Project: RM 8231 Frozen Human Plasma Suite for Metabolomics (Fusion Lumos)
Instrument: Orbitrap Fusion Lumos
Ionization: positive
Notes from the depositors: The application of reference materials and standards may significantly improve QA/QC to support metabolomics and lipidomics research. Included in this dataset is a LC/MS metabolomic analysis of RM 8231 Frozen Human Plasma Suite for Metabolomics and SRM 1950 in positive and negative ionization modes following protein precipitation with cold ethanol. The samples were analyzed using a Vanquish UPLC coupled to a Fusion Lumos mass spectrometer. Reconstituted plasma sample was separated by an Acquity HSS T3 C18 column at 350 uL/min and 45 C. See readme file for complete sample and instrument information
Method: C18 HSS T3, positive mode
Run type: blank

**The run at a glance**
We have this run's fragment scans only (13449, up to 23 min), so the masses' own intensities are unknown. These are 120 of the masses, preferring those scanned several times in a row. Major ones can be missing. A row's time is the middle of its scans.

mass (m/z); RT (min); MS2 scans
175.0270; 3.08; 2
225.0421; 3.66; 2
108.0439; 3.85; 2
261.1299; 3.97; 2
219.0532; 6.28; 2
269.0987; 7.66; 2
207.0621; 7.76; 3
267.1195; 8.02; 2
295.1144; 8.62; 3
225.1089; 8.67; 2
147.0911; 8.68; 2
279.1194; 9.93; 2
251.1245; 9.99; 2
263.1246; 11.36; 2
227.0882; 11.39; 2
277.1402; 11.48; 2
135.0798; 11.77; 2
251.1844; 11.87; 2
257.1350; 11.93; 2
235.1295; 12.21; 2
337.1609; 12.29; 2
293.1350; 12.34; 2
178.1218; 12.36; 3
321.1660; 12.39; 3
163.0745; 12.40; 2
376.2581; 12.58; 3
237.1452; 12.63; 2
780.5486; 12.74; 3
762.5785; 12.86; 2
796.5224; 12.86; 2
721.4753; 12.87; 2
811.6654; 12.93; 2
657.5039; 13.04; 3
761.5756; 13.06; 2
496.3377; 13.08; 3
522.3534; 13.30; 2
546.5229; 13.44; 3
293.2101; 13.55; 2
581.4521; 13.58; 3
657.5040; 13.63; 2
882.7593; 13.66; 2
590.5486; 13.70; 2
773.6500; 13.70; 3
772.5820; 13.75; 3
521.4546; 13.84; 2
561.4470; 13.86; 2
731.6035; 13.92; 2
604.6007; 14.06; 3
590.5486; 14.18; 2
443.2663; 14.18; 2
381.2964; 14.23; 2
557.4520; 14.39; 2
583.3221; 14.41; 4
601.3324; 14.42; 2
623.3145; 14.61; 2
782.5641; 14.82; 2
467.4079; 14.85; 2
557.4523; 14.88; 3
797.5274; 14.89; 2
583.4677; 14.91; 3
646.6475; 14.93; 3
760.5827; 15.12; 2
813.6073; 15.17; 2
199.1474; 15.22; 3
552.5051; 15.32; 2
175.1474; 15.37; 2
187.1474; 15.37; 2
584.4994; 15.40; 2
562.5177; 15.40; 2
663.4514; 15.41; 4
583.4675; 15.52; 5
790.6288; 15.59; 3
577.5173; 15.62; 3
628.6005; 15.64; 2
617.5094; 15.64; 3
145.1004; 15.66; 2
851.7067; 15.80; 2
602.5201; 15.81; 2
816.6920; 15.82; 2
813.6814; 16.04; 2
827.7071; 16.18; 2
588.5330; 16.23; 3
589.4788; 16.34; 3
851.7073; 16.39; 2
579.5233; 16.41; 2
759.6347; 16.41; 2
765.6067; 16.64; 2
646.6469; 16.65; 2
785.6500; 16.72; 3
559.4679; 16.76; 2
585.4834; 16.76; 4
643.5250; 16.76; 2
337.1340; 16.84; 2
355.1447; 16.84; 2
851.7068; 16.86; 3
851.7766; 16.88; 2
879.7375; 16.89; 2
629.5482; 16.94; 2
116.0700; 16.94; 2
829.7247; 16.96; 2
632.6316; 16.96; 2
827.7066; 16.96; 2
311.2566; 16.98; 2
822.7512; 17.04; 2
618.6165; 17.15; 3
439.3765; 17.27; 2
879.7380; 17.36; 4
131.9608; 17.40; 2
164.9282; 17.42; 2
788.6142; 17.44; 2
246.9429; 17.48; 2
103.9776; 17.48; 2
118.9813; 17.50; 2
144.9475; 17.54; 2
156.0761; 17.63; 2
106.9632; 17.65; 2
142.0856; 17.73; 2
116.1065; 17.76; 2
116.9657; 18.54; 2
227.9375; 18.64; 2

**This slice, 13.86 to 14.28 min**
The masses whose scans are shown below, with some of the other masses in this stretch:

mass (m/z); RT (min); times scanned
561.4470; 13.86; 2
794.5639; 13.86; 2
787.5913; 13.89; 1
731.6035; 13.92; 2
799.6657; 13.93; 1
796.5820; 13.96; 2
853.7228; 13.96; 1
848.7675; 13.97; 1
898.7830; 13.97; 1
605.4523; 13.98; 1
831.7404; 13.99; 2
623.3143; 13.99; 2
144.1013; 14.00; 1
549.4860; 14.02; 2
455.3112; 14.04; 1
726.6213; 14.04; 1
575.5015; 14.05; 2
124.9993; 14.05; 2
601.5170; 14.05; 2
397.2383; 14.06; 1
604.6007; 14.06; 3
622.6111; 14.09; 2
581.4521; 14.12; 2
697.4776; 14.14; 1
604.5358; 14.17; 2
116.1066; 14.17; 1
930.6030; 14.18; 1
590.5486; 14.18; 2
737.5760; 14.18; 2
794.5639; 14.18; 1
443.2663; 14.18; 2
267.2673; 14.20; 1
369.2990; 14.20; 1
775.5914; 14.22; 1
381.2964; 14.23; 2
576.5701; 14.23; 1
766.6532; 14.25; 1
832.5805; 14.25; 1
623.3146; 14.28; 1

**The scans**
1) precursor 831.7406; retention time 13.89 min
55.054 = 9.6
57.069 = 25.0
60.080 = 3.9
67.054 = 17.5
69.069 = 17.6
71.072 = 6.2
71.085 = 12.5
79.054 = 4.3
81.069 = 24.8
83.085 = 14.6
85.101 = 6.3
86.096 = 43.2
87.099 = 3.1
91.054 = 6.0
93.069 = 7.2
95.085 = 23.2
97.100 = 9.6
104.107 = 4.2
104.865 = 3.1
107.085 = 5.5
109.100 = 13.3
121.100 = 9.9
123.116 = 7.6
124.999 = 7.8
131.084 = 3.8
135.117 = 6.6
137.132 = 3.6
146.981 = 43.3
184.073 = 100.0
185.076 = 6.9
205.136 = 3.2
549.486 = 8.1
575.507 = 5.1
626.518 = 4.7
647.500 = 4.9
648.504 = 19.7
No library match. No formula scored well. Fragments with one fitting formula: 123.116 C9H15+, 121.100 C9H13+, 109.100 C8H13+, 107.085 C8H11+, 97.100 C7H13+, 95.085 C7H11+, 93.069 C7H9+, 91.054 C7H7+, 86.096 C5H12N+, 85.101 C6H13+, 83.085 C6H11+, 81.069 C6H9+, 71.085 C5H11+, 69.069 C5H9+, 67.054 C5H7+, 57.069 C4H9+, 55.054 C4H7+.

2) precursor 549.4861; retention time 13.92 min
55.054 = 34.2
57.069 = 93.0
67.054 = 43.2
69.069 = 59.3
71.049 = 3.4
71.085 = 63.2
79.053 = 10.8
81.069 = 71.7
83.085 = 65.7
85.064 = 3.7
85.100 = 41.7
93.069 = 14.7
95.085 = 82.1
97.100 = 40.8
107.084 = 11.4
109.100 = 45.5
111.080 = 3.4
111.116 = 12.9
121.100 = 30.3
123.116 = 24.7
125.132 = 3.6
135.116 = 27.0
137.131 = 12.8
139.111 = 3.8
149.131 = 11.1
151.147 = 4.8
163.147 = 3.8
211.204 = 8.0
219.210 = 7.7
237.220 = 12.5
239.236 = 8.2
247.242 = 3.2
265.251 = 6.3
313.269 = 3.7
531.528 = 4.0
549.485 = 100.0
Composition C35H65O4+; not identified further. Estimated probability 1.00. Likely class: Glycerolipids.
Peaks:
55.054: C4H7+
57.069: C4H9+
67.054: C5H7+
69.069: C5H9+
71.085: C5H11+
79.053: C6H7+
81.069: C6H9+
83.085: C6H11+
85.100: C6H13+
93.069: C7H9+
95.085: C7H11+
97.100: C7H13+
107.084: C8H11+
109.100: C8H13+
111.116: C8H15+
121.100: C9H13+
123.116: C9H15+
135.116: C10H15+
137.131: C10H17+
139.111: C9H15O+
149.131: C11H17+
151.147: C11H19+
163.147: C12H19+
211.204: C14H27O+
219.210: C16H27+
237.220: C16H29O+
239.236: C16H31O+
265.251: C18H33O+
549.485: C35H65O4+ (precursor)

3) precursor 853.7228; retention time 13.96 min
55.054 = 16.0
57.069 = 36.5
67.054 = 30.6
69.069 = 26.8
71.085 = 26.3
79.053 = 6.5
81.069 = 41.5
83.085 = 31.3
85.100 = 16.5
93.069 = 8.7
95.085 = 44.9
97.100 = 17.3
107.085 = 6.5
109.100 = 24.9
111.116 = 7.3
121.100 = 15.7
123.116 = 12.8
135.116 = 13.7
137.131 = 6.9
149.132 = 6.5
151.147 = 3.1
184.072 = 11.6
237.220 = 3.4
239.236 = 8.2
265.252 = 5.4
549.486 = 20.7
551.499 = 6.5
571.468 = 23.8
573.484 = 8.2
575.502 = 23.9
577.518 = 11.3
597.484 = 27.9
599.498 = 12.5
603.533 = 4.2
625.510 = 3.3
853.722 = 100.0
C53H98NaO6+; most likely C53H98O6 as [M+Na]+. No structure assigned. Estimated probability 0.91. Likely class: Glycerolipids.
Peaks:
55.054: C4H7+
57.069: C4H9+
67.054: C5H7+
69.069: C5H9+
71.085: C5H11+
79.053: C6H7+
81.069: C6H9+
83.085: C6H11+
85.100: C6H13+
93.069: C7H9+
95.085: C7H11+
97.100: C7H13+
107.085: C8H11+
109.100: C8H13+
111.116: C8H15+
121.100: C9H13+
123.116: C9H15+
135.116: C10H15+
137.131: C10H17+
149.132: C11H17+
151.147: C11H19+
237.220: C16H29O+
239.236: C16H31O+
265.252: C18H33O+
571.468: C37H63O4+
573.484: C37H65O4+
625.510: C39H70NaO4+
853.722: C53H98NaO6+ (precursor)

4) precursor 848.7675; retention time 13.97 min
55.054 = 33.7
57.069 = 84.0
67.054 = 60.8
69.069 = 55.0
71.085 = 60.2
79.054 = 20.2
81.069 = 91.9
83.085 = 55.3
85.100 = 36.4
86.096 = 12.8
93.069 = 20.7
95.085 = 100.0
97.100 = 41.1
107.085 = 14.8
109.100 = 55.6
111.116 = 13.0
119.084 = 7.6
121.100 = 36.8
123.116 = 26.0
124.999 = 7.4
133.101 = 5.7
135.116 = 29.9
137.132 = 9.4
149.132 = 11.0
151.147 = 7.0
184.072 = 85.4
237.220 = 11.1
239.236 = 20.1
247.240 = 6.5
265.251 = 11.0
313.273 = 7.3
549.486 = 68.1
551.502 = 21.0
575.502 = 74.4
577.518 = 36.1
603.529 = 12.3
Level 4: C53H102NO6+.
Peaks:
55.054: C4H7+
57.069: C4H9+
67.054: C5H7+
69.069: C5H9+
71.085: C5H11+
79.054: C6H7+
81.069: C6H9+
83.085: C6H11+
85.100: C6H13+
86.096: C5H12N+
93.069: C7H9+
95.085: C7H11+
97.100: C7H13+
107.085: C8H11+
109.100: C8H13+
111.116: C8H15+
119.084: C9H11+
121.100: C9H13+
123.116: C9H15+
133.101: C10H13+
135.116: C10H15+
137.132: C10H17+
149.132: C11H17+
151.147: C11H19+
237.220: C16H29O+
239.236: C16H31O+
247.240: C18H31+
265.251: C18H33O+
603.529: C39H71O4+

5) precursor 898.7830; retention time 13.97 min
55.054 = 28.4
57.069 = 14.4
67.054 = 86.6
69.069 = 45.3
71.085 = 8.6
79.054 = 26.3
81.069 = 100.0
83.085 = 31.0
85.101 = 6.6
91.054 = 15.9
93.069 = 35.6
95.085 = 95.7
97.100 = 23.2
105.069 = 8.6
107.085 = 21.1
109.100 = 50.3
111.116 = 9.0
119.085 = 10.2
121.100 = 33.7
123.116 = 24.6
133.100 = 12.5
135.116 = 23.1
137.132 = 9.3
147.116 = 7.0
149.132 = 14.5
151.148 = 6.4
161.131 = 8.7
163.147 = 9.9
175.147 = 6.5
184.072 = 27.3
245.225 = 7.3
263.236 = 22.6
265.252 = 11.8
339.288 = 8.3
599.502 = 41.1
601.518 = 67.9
[M+NH4]+ of TG 54:5, C57H100O6 (rule-based lipid annotation).
Peaks:
55.054: C4H7+
57.069: C4H9+
67.054: C5H7+
69.069: C5H9+
71.085: C5H11+
79.054: C6H7+
81.069: C6H9+
83.085: C6H11+
85.101: C6H13+
91.054: C7H7+
93.069: C7H9+
95.085: C7H11+
97.100: C7H13+
105.069: C8H9+
107.085: C8H11+
109.100: C8H13+
111.116: C8H15+
119.085: C9H11+
121.100: C9H13+
123.116: C9H15+
133.100: C10H13+
135.116: C10H15+
137.132: C10H17+
147.116: C11H15+
149.132: C11H17+
151.148: C11H19+
161.131: C12H17+
163.147: C12H19+
175.147: C13H19+
245.225: C18H29+

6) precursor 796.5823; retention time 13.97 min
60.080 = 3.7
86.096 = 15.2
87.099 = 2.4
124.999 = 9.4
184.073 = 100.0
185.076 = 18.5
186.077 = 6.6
Composition C45H83NO8P+; not identified further. Estimated probability 0.94. Likely class: Glycerophospholipids.
Peaks:
86.096: C5H12N+
124.999: C2H6O4P+
184.073: C5H15NO4P+

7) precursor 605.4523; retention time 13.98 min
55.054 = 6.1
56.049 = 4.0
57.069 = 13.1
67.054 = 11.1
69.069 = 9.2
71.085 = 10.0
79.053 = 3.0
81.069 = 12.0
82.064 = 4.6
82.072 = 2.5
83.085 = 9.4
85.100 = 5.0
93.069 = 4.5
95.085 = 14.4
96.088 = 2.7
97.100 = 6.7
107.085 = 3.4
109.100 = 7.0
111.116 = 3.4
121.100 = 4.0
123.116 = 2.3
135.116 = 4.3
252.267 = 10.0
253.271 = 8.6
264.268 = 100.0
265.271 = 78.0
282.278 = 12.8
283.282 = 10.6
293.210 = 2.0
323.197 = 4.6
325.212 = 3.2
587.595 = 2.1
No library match. No formula scored well. Fragments with one fitting formula: 109.100 C8H13+, 97.100 C7H13+, 95.085 C7H11+, 83.085 C6H11+, 81.069 C6H9+, 71.085 C5H11+, 69.069 C5H9+, 67.054 C5H7+, 57.069 C4H9+, 55.054 C4H7+.

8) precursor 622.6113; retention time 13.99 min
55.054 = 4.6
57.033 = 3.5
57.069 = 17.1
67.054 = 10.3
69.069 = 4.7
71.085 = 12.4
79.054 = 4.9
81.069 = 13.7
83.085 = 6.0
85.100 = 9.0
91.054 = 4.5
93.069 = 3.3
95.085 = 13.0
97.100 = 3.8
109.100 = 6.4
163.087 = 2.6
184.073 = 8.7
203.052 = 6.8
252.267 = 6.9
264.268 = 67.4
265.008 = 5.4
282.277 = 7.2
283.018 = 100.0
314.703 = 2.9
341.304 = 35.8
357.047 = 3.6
ceramide; Cer 18:1;O2/22:0; C40H79NO3; [M+H]+.
Peaks:
55.054: C4H7+
57.069: C4H9+
67.054: C5H7+
69.069: C5H9+
71.085: C5H11+
79.054: C6H7+
81.069: C6H9+
83.085: C6H11+
85.100: C6H13+
91.054: C7H7+
95.085: C7H11+
109.100: C8H13+
252.267: C17H34N+
264.268: C18H34N+
282.277: C18H36NO+

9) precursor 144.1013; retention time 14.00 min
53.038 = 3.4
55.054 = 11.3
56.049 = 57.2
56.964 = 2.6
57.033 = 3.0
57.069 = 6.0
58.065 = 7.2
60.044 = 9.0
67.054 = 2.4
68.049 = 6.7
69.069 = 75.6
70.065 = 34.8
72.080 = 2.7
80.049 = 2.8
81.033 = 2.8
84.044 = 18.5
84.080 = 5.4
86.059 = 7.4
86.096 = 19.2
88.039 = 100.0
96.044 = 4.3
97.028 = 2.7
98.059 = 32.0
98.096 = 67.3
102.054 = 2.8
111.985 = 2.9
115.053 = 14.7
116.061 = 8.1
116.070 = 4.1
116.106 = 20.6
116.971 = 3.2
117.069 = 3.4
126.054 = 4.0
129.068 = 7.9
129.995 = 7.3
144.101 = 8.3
Composition C7H14NO2+; not identified further. Estimated probability 0.99.
Peaks:
55.054: C4H7+ loss of C3H7NO2
56.049: C3H6N+ loss of C4H8O2
57.069: C4H9+ loss of C3H5NO2
58.065: C3H8N+ loss of C4H6O2
60.044: C2H6NO+ loss of C5H8O
68.049: C4H6N+ loss of C3H8O2
69.069: C5H9+ loss of C2H5NO2
70.065: C4H8N+ loss of C3H6O2
84.044: C4H6NO+ loss of C3H8O
84.080: C5H10N+ loss of C2H4O2
86.059: C4H8NO+ loss of C3H6O
86.096: C5H12N+ loss of C2H2O2
88.039: C3H6NO2+ loss of C4H8
96.044: C5H6NO+
98.059: C5H8NO+ loss of C2H6O
98.096: C6H12N+ loss of CH2O2
116.070: C5H10NO2+ loss of C2H4
116.106: C6H14NO+ loss of CO
144.101: C7H14NO2+ (precursor)

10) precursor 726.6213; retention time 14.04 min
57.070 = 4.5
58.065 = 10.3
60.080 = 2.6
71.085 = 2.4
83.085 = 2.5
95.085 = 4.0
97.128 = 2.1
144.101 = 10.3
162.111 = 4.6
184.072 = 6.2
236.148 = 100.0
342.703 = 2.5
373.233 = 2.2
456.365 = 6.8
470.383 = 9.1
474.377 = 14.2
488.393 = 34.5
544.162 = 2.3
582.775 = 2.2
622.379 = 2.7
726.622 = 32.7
DGTS 33:0, C43H83NO7, [M+H]+; DGTS or DGTA betaine lipid by its class-specific fragments.
Peaks:
57.070: C4H9+
58.065: C3H8N+
144.101: C7H14NO2+
162.111: C7H16NO3+
236.148: C10H22NO5+
456.365: C26H50NO5+
726.622: C43H84NO7+ (precursor)

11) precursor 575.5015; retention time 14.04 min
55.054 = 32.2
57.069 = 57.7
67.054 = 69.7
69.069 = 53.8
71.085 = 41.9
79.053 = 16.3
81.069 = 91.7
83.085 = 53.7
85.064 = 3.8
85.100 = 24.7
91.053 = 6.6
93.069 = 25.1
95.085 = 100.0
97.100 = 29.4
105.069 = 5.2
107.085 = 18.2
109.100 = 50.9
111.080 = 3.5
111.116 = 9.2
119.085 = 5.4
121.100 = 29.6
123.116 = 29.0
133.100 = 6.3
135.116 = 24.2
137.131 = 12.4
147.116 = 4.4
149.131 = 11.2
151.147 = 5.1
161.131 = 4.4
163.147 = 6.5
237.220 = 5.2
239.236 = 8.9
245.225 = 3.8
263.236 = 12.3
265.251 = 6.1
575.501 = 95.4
C37H67O4+; most likely C37H68O5 as [M+H-H2O]+. No structure assigned. Estimated probability 0.95. Likely class: Glycerolipids.
Peaks:
55.054: C4H7+
57.069: C4H9+
67.054: C5H7+
69.069: C5H9+
71.085: C5H11+
79.053: C6H7+
81.069: C6H9+
83.085: C6H11+
85.100: C6H13+
91.053: C7H7+
93.069: C7H9+
95.085: C7H11+
97.100: C7H13+
105.069: C8H9+
107.085: C8H11+
109.100: C8H13+
111.116: C8H15+
119.085: C9H11+
121.100: C9H13+
123.116: C9H15+
133.100: C10H13+
135.116: C10H15+
137.131: C10H17+
147.116: C11H15+
149.131: C11H17+
151.147: C11H19+
161.131: C12H17+
163.147: C12H19+
237.220: C16H29O+
239.236: C16H31O+
263.236: C18H31O+
265.251: C18H33O+
575.501: C37H67O4+ (precursor)

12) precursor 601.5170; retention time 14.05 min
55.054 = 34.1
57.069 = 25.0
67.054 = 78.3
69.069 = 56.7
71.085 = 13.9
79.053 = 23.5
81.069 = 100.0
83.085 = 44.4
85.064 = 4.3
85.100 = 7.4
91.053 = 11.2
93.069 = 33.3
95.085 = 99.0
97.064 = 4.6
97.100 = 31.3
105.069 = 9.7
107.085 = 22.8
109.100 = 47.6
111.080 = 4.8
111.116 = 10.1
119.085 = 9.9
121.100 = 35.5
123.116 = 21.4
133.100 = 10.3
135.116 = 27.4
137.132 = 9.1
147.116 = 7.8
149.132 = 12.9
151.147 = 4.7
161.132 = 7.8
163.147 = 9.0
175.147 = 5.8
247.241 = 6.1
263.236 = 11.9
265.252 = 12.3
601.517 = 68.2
C39H69O4+; most likely C39H70O5 as [M+H-H2O]+. No structure assigned. Estimated probability 0.91. Likely class: Glycerolipids.
Peaks:
55.054: C4H7+
57.069: C4H9+
67.054: C5H7+
69.069: C5H9+
71.085: C5H11+
79.053: C6H7+
81.069: C6H9+
83.085: C6H11+
85.064: C5H9O+
85.100: C6H13+
91.053: C7H7+
93.069: C7H9+
95.085: C7H11+
97.064: C6H9O+
97.100: C7H13+
105.069: C8H9+
107.085: C8H11+
109.100: C8H13+
111.080: C7H11O+
111.116: C8H15+
119.085: C9H11+
121.100: C9H13+
123.116: C9H15+
133.100: C10H13+
135.116: C10H15+
137.132: C10H17+
147.116: C11H15+
149.132: C11H17+
151.147: C11H19+
161.132: C12H17+
163.147: C12H19+
175.147: C13H19+
247.241: C18H31+
601.517: C39H69O4+ (precursor)

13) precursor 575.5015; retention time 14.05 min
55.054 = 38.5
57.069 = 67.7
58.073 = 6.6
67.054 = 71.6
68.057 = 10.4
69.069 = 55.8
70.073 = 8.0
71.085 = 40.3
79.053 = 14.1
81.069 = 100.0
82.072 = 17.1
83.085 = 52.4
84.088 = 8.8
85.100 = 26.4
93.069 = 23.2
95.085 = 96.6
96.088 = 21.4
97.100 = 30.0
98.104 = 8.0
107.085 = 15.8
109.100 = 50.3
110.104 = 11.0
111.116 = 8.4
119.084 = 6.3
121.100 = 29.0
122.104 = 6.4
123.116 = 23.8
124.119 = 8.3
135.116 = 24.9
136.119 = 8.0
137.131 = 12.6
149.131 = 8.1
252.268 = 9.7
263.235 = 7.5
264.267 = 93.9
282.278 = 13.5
C37H67O4+; most likely C37H68O5 as [M+H-H2O]+. No structure assigned. Estimated probability 0.91.
Peaks:
55.054: C4H7+
57.069: C4H9+
67.054: C5H7+
69.069: C5H9+
71.085: C5H11+
79.053: C6H7+
81.069: C6H9+
83.085: C6H11+
85.100: C6H13+
93.069: C7H9+
95.085: C7H11+
97.100: C7H13+
107.085: C8H11+
109.100: C8H13+
111.116: C8H15+
119.084: C9H11+
121.100: C9H13+
123.116: C9H15+
135.116: C10H15+
137.131: C10H17+
149.131: C11H17+
263.235: C18H31O+

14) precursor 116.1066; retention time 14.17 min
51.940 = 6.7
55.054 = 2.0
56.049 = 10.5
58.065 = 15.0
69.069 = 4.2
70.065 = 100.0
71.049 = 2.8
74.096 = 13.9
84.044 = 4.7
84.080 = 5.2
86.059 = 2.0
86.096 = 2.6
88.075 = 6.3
Composition C6H14NO+; not identified further. Estimated probability 1.00.
Peaks:
56.049: C3H6N+ loss of C3H8O
58.065: C3H8N+ loss of C3H6O
69.069: C5H9+ loss of CH5NO
70.065: C4H8N+ loss of C2H6O
74.096: C4H12N+ loss of C2H2O
84.080: C5H10N+ loss of CH4O
88.075: C4H10NO+ loss of C2H4

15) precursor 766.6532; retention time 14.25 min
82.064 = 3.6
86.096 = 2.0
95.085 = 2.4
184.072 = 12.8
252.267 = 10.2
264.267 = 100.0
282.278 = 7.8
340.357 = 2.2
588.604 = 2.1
C46H88NO7+; most likely C46H89NO8 as [M+H-H2O]+. No structure assigned. Estimated probability 0.96.
Peaks:
252.267: C17H34N+
264.267: C18H34N+

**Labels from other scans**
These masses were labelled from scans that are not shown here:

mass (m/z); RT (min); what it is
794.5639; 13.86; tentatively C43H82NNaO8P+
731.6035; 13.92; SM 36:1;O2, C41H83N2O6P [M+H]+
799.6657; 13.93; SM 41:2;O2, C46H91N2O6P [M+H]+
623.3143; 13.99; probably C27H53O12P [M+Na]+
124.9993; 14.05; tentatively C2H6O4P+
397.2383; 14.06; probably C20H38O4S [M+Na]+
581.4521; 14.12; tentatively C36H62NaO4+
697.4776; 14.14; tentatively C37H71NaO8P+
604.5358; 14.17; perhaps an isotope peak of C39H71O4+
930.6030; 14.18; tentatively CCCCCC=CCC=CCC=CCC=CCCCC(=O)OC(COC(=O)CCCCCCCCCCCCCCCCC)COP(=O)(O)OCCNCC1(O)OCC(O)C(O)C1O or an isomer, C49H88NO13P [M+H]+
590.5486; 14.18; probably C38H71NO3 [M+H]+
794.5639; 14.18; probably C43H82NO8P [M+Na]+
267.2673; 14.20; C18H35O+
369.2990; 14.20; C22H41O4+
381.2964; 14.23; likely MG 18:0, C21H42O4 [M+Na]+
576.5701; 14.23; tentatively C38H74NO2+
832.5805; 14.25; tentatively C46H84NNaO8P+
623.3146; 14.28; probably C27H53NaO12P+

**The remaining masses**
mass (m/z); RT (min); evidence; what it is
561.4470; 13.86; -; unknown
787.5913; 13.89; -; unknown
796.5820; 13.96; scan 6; C45H83NO8P+
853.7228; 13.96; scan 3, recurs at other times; probably C53H98O6 [M+Na]+ (perhaps background, or a peak's tail)
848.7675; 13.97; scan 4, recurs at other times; C53H102NO6+ (perhaps background, or a peak's tail)
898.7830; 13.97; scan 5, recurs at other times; TG 54:5, C57H100O6 [M+NH4]+ (perhaps background, or a peak's tail)
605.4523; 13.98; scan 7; unknown
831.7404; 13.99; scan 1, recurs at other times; unknown (perhaps background, or a peak's tail)
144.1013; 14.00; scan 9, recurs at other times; C7H14NO2+ (perhaps background, or a peak's tail)
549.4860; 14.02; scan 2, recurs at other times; C35H65O4+ (perhaps background, or a peak's tail)
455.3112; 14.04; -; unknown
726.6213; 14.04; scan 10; DGTS 33:0, C43H83NO7 [M+H]+
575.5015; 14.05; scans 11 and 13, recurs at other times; probably C37H68O5 [M+H-H2O]+ (perhaps background, or a peak's tail)
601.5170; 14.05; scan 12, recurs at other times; probably C39H70O5 [M+H-H2O]+ (perhaps background, or a peak's tail)
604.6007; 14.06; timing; probably [M+H-H2O]+ of the molecule that gives 622.6111 (Cer 18:1;O2/22:0)
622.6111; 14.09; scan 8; Cer 18:1;O2/22:0, C40H79NO3 [M+H]+
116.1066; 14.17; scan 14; C6H14NO+
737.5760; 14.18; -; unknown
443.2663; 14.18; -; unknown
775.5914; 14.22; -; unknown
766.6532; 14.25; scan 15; probably C46H89NO8 [M+H-H2O]+

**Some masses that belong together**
- At 14.09 min, 2 masses probably come from one molecule, Cer 18:1;O2/22:0 (C40H79NO3): 622.6111 [M+H]+ and 604.6007 [M+H-H2O]+.